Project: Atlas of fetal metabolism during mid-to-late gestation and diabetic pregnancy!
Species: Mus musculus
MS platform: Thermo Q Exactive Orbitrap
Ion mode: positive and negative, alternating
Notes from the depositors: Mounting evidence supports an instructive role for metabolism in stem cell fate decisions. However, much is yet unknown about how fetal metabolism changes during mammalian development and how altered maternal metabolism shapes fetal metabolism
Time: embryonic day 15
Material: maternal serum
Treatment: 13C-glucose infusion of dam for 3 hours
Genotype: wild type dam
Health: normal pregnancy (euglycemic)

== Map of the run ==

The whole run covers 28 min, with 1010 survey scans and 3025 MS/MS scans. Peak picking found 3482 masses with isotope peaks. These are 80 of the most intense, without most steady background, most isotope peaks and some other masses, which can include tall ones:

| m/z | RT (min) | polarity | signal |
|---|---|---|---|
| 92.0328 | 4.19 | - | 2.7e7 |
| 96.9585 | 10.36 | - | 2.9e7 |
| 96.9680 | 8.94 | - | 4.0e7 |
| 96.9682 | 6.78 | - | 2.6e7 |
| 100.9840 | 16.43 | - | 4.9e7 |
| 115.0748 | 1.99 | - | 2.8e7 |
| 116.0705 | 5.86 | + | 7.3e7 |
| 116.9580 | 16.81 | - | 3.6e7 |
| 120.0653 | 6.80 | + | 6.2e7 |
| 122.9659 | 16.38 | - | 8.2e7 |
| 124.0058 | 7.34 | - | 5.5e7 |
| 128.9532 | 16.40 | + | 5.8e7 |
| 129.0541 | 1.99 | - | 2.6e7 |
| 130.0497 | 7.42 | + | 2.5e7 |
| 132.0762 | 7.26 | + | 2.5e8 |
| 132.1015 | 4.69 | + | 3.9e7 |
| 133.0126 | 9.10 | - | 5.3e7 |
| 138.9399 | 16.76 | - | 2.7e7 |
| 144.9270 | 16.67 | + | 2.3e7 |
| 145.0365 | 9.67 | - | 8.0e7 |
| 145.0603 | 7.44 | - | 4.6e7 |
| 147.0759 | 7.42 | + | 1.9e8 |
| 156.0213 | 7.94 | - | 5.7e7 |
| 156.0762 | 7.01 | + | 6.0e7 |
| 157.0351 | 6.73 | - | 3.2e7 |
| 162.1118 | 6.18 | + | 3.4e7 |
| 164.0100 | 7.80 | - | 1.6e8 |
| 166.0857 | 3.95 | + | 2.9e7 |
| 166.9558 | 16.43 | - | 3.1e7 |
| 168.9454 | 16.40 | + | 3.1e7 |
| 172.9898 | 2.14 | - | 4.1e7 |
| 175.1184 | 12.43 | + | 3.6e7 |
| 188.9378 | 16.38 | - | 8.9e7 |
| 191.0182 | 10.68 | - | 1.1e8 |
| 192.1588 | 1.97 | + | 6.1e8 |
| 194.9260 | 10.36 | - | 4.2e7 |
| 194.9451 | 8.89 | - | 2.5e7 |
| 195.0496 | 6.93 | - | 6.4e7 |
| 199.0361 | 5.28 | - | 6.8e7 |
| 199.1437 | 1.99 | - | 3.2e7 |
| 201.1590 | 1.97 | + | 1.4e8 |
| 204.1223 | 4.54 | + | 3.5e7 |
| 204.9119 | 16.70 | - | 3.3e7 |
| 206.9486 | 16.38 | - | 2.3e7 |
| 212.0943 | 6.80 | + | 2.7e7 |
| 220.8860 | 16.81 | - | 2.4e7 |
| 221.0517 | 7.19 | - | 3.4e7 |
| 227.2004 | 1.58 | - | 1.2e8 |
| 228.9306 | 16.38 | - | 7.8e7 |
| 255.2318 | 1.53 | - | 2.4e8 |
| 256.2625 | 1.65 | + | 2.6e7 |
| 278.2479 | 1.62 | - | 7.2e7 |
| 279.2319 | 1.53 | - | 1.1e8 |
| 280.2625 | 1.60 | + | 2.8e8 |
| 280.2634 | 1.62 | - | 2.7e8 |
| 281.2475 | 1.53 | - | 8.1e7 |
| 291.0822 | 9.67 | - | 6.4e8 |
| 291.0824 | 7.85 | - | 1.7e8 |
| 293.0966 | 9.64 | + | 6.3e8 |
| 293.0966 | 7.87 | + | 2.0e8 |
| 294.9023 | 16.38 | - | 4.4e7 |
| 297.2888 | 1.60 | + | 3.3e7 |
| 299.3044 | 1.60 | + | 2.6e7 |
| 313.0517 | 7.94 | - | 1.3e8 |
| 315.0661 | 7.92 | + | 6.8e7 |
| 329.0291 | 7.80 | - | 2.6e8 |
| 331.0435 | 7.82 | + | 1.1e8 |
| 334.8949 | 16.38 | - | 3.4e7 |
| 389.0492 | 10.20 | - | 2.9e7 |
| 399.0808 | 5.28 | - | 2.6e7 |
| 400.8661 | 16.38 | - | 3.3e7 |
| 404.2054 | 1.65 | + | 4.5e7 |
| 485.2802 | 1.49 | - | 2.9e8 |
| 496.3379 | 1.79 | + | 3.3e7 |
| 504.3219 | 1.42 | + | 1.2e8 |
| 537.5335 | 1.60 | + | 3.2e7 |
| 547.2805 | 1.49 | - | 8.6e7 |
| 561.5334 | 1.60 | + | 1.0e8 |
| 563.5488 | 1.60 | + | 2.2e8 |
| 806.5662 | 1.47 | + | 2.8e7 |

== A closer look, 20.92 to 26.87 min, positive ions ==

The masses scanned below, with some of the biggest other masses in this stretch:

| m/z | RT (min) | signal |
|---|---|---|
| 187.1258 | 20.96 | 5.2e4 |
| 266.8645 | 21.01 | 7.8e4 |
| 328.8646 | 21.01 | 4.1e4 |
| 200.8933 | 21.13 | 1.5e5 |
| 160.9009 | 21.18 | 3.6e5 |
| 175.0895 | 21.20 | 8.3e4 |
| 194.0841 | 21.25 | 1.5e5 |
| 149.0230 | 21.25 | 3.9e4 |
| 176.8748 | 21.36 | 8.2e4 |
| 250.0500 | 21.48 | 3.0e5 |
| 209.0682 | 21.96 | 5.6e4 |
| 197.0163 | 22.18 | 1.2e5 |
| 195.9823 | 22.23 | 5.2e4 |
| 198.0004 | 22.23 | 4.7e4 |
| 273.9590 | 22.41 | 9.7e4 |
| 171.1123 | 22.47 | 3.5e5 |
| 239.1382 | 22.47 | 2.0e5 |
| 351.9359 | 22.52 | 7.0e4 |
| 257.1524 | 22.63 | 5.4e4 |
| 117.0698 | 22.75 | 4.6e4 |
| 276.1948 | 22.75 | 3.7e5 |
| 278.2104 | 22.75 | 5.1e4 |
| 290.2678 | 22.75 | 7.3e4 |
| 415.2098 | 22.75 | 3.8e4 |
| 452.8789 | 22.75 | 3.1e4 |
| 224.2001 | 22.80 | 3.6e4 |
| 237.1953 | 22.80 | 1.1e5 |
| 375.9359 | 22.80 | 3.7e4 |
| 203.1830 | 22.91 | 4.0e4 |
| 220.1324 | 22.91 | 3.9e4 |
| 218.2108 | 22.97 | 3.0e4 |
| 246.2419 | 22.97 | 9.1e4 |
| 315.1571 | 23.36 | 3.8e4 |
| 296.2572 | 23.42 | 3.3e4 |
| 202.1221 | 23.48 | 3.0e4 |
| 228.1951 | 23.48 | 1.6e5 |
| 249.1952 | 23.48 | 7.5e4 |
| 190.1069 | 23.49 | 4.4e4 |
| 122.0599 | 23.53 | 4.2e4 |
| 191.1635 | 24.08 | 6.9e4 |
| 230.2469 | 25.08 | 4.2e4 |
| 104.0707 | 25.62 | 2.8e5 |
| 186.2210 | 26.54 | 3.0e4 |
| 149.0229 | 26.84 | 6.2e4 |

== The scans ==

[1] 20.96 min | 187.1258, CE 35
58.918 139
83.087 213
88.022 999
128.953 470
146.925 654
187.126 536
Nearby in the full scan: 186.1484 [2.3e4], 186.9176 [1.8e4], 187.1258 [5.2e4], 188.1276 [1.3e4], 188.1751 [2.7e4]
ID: Best ion formula, uncertain: C9H19N2S+. This scan alone may not settle the call.

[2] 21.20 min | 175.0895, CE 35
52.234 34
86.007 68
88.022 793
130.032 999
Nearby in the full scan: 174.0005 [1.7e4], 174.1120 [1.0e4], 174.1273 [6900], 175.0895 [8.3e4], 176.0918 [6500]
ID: [M+H]+ of C7H14N2OS; best candidate, uncertain: N,N-dimethylmorpholine-4-carbothioamide, CN(C)C(=S)N1CCOCC1. Estimated probability 0.59.
Peak assignments: 86.007: C3H4NS+ (loss of C4H11NO); 88.022: C3H6NS+ (loss of C4H9NO); 130.032: C5H8NOS+ (loss of C2H7N)
Possible structures for C7H14N2OS [M+H]+ (probability): N,N-dimethylmorpholine-4-carbothioamide, CN(C)C(=S)N1CCOCC1 (0.59); something else (0.41)

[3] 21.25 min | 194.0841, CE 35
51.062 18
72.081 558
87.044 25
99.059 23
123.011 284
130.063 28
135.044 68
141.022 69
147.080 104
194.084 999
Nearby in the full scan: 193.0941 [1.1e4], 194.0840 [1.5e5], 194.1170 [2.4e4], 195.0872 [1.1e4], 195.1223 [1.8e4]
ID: Best ion formula, uncertain: C7H16NO3S+. Estimated probability 0.77.
Peak assignments: 72.081: C4H10N+; 87.044: C4H7O2+; 123.011: C3H7O3S+ (loss of C4H9N); 194.084: C7H16NO3S+ (precursor)

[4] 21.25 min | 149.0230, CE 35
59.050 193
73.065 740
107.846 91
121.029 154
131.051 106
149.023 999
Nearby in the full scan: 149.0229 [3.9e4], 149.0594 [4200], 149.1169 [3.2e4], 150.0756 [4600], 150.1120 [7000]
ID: Composition C8H5O3+; not identified further. This scan alone may not settle the call. The spectrum may be mixed.

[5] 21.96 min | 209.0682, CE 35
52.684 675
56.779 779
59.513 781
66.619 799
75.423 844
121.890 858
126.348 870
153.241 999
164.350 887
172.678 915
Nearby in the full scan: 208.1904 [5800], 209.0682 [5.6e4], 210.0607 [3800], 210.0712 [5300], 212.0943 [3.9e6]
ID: Composition C8H14KN2O2+; not identified further. Another ion of the same compound would help confirm this. Much of the strong signal is not assigned to this ion.

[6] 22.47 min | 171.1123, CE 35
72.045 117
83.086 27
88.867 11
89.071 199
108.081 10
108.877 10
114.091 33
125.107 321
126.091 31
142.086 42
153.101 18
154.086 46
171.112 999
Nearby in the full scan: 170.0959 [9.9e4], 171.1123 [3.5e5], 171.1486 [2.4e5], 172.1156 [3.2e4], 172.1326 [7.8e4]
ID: Composition C8H15N2O2+; not identified further. Estimated probability 0.99.
Peak assignments: 72.045: C3H6NO+ (loss of C5H9NO); 83.086: C6H11+ (loss of C2H4N2O2); 89.071: C3H9N2O+ (loss of C5H6O); 114.091: C6H12NO+ (loss of C2H3NO); 125.107: C7H13N2+ (loss of CH2O2); 126.091: C7H12NO+ (loss of CH3NO); 142.086: C7H12NO2+ (loss of CH3N); 153.101: C8H13N2O+ (loss of H2O); 154.086: C8H12NO2+ (loss of NH3); 171.112: C8H15N2O2+ (precursor)
Possible structures for C8H14N2O2 [M+H]+ (probability): 1,5-diazecane-2,6-dione, O=C1CCCCNC(=O)CCN1 (0.10); something else (0.90)

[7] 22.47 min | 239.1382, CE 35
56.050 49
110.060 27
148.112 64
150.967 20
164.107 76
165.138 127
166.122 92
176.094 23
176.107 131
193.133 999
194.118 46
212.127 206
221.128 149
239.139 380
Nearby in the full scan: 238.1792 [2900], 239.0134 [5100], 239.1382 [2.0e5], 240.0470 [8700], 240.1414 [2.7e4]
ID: Composition C12H19N2O3+; not identified further. Estimated probability 0.98. Class: Carboxylic acids and derivatives.
Peak assignments: 56.050: C3H6N+; 148.112: C10H14N+ (loss of C2H5NO3); 164.107: C10H14NO+ (loss of C2H5NO2); 165.138: C10H17N2+ (loss of C2H2O3); 166.122: C10H16NO+ (loss of C2H3NO2); 176.107: C11H14NO+ (loss of CH5NO2); 193.133: C11H17N2O+ (loss of CH2O2); 194.118: C11H16NO2+ (loss of CH3NO); 212.127: C11H18NO3+ (loss of HCN); 221.128: C12H17N2O2+ (loss of H2O); 239.139: C12H19N2O3+ (precursor)
Possible structures for C12H18N2O3 [M+H]+ (probability): O=C(O)C1C2CNCC(C2)C2CCCC(=O)N21 (0.04); 2-amino-6-(2-formyl-5-methylpyrrol-1-yl)hexanoic acid, Cc1ccc(C=O)n1CCCCC(N)C(=O)O (in silico) (0.04); O=C(O)C1CC2(CN1)CC1(CCCC1)NC2=O (0.03); something else (0.89)

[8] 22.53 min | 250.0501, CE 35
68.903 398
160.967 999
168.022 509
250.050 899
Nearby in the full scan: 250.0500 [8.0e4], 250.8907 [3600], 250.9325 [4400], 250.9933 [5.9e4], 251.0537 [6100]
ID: Composition C7H17KNO4S+; not identified further. Another ion of the same compound would help confirm this. Estimated probability 0.96.
Peak assignments: 160.967: C3H6KO3S+ (loss of C4H11NO); 250.050: C7H17KNO4S+ (precursor)

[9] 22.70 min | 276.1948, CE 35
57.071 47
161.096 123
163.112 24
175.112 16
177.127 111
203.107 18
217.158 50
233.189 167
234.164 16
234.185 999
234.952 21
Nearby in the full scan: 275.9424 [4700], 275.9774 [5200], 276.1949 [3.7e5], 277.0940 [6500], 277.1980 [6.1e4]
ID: Composition C17H26NO2+; not identified further. Estimated probability 0.93.
Peak assignments: 57.071: C4H9+; 161.096: C11H13O+; 177.127: C12H17O+ (loss of C5H9NO); 217.158: C15H21O+ (loss of C2H5NO); 233.189: C16H25O+ (loss of HNCO); 234.185: C15H24NO+ (loss of C2H2O)
Possible structures for C17H25NO2 [M+H]+ (probability): CC(C)(C)c1cc(C2CC(=O)N2)cc(C(C)(C)C)c1O (in silico) (0.10); 3-(3,5-ditert-butyl-2-hydroxyphenyl)prop-2-enamide, CC(C)(C)c1cc(C=CC(N)=O)c(O)c(C(C)(C)C)c1 (0.03); something else (0.87)

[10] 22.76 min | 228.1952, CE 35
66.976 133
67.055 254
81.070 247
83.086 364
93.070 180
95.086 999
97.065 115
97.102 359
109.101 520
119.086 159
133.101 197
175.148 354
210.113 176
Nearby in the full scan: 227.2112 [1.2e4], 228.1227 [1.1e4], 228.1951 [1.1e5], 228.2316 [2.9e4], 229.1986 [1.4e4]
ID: Composition C13H26NO2+; not identified further. Estimated probability 1.00.
Peak assignments: 67.055: C5H7+; 81.070: C6H9+; 83.086: C6H11+; 93.070: C7H9+; 95.086: C7H11+; 97.065: C6H9O+; 97.102: C7H13+; 109.101: C8H13+; 119.086: C9H11+; 133.101: C10H13+; 175.148: C13H19+ (loss of 2 H2O + NH3)

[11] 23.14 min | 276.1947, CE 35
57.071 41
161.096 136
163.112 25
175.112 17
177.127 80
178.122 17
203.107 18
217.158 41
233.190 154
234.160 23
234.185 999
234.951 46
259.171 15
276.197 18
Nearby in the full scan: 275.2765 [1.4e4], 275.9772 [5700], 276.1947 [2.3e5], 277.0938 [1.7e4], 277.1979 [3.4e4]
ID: Composition C17H26NO2+; not identified further. Estimated probability 0.93.
Peak assignments: 57.071: C4H9+; 161.096: C11H13O+; 177.127: C12H17O+ (loss of C5H9NO); 217.158: C15H21O+ (loss of C2H5NO); 233.190: C16H25O+ (loss of HNCO); 234.185: C15H24NO+ (loss of C2H2O); 276.197: C17H26NO2+ (precursor)
Possible structures for C17H25NO2 [M+H]+ (probability): CC(C)(C)c1cc(C2CC(=O)N2)cc(C(C)(C)C)c1O (in silico) (0.10); 3-(3,5-ditert-butyl-2-hydroxyphenyl)prop-2-enamide, CC(C)(C)c1cc(C=CC(N)=O)c(O)c(C(C)(C)C)c1 (0.03); something else (0.87)

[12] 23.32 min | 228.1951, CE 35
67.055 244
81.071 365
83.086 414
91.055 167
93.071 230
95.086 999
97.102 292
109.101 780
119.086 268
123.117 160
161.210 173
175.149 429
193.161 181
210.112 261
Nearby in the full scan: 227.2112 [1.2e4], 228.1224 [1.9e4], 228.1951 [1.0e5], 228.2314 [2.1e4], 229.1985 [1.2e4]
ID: Composition C13H26NO2+; not identified further. Estimated probability 1.00.
Peak assignments: 67.055: C5H7+; 81.071: C6H9+; 83.086: C6H11+; 91.055: C7H7+; 93.071: C7H9+; 95.086: C7H11+; 97.102: C7H13+; 109.101: C8H13+; 119.086: C9H11+; 123.117: C9H15+; 175.149: C13H19+ (loss of 2 H2O + NH3)

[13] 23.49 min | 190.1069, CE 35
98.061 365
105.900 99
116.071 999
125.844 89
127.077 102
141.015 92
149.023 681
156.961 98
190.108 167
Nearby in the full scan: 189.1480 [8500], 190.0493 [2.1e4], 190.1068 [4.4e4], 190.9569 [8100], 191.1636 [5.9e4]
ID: Composition C8H16NO4+; not identified further. This scan alone may not settle the call. Estimated probability 0.98.
Peak assignments: 98.061: C5H8NO+ (loss of C3H8O3); 116.071: C5H10NO2+ (loss of C3H6O2); 190.108: C8H16NO4+ (precursor)

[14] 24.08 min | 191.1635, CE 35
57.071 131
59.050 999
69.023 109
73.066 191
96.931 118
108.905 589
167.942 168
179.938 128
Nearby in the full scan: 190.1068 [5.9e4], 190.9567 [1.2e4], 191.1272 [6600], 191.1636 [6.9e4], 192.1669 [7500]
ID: Ion C10H23O3+, likely [M+H]+ of C10H22O3; structure open. Estimated probability 0.94. Class: Organooxygen compounds.
Peak assignments: 57.071: C4H9+; 59.050: C3H7O+; 73.066: C4H9O+

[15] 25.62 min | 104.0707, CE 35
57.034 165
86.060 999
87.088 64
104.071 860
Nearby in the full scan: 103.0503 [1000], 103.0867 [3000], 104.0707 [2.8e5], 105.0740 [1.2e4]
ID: Composition C4H10NO2+; not identified further. Estimated probability 0.93.
Peak assignments: 57.034: C3H5O+ (loss of CH5NO); 86.060: C4H8NO+ (loss of H2O); 104.071: C4H10NO2+ (precursor)
Possible structures for C4H9NO2 [M+H]+ (probability): HBA, CC(O)CC(N)=O (0.17); 3-aminoisobutanoic acid, CC(CN)C(=O)O (0.11); 3-amino-2-hydroxybutanal, CC(N)C(O)C=O (0.05); something else (0.67)

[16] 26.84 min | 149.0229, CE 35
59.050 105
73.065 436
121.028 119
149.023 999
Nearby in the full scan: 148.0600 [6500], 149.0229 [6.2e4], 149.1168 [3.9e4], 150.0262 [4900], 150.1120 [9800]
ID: Best ion formula, uncertain: C8H5O3+.

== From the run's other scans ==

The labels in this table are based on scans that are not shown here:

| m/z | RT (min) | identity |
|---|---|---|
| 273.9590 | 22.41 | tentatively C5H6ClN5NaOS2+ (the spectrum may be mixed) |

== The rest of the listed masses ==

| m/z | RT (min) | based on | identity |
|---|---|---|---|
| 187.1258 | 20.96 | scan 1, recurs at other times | tentatively C9H19N2S+ (perhaps background, or a peak's tail) |
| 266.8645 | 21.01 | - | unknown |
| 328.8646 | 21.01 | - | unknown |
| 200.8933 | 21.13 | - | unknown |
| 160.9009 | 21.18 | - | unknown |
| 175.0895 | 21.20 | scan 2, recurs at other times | tentatively N,N-dimethylmorpholine-4-carbothioamide, C7H14N2OS [M+H]+ (perhaps background, or a peak's tail) |
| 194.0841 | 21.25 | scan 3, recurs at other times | tentatively C7H16NO3S+ (perhaps background, or a peak's tail) |
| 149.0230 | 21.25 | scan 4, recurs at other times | probably C8H5O3+ (the spectrum may be mixed) (perhaps background, or a peak's tail) |
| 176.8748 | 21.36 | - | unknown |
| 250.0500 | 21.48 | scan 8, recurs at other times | probably C7H17KNO4S+ (perhaps background, or a peak's tail) |
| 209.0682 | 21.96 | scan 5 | probably C8H14KN2O2+ (the spectrum may be mixed) |
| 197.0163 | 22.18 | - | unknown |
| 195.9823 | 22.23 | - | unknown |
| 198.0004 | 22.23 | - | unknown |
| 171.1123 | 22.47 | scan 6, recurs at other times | C8H15N2O2+ (perhaps background, or a peak's tail) |
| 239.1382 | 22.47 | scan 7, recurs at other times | C12H19N2O3+ (perhaps background, or a peak's tail) |
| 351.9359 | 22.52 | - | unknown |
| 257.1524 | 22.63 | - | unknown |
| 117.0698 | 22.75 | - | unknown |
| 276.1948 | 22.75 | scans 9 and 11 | C17H26NO2+ |
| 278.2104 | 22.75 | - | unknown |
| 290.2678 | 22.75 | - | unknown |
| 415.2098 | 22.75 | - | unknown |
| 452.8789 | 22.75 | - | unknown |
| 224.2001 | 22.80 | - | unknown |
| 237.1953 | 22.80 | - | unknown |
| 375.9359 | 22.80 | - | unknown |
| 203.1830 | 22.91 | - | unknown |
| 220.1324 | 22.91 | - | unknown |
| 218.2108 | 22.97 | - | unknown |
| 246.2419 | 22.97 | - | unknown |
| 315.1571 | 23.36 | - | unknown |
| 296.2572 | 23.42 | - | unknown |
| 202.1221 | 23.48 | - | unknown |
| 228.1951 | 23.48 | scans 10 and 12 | C13H26NO2+ |
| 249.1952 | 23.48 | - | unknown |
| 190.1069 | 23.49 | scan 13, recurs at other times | probably C8H16NO4+ (perhaps background, or a peak's tail) |
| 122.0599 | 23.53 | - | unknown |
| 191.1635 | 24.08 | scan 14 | probably C10H22O3 [M+H]+ |
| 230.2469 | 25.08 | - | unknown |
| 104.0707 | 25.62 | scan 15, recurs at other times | C4H10NO2+ (perhaps background, or a peak's tail) |
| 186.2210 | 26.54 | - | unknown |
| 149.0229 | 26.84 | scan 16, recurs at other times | tentatively C8H5O3+ (perhaps background, or a peak's tail) |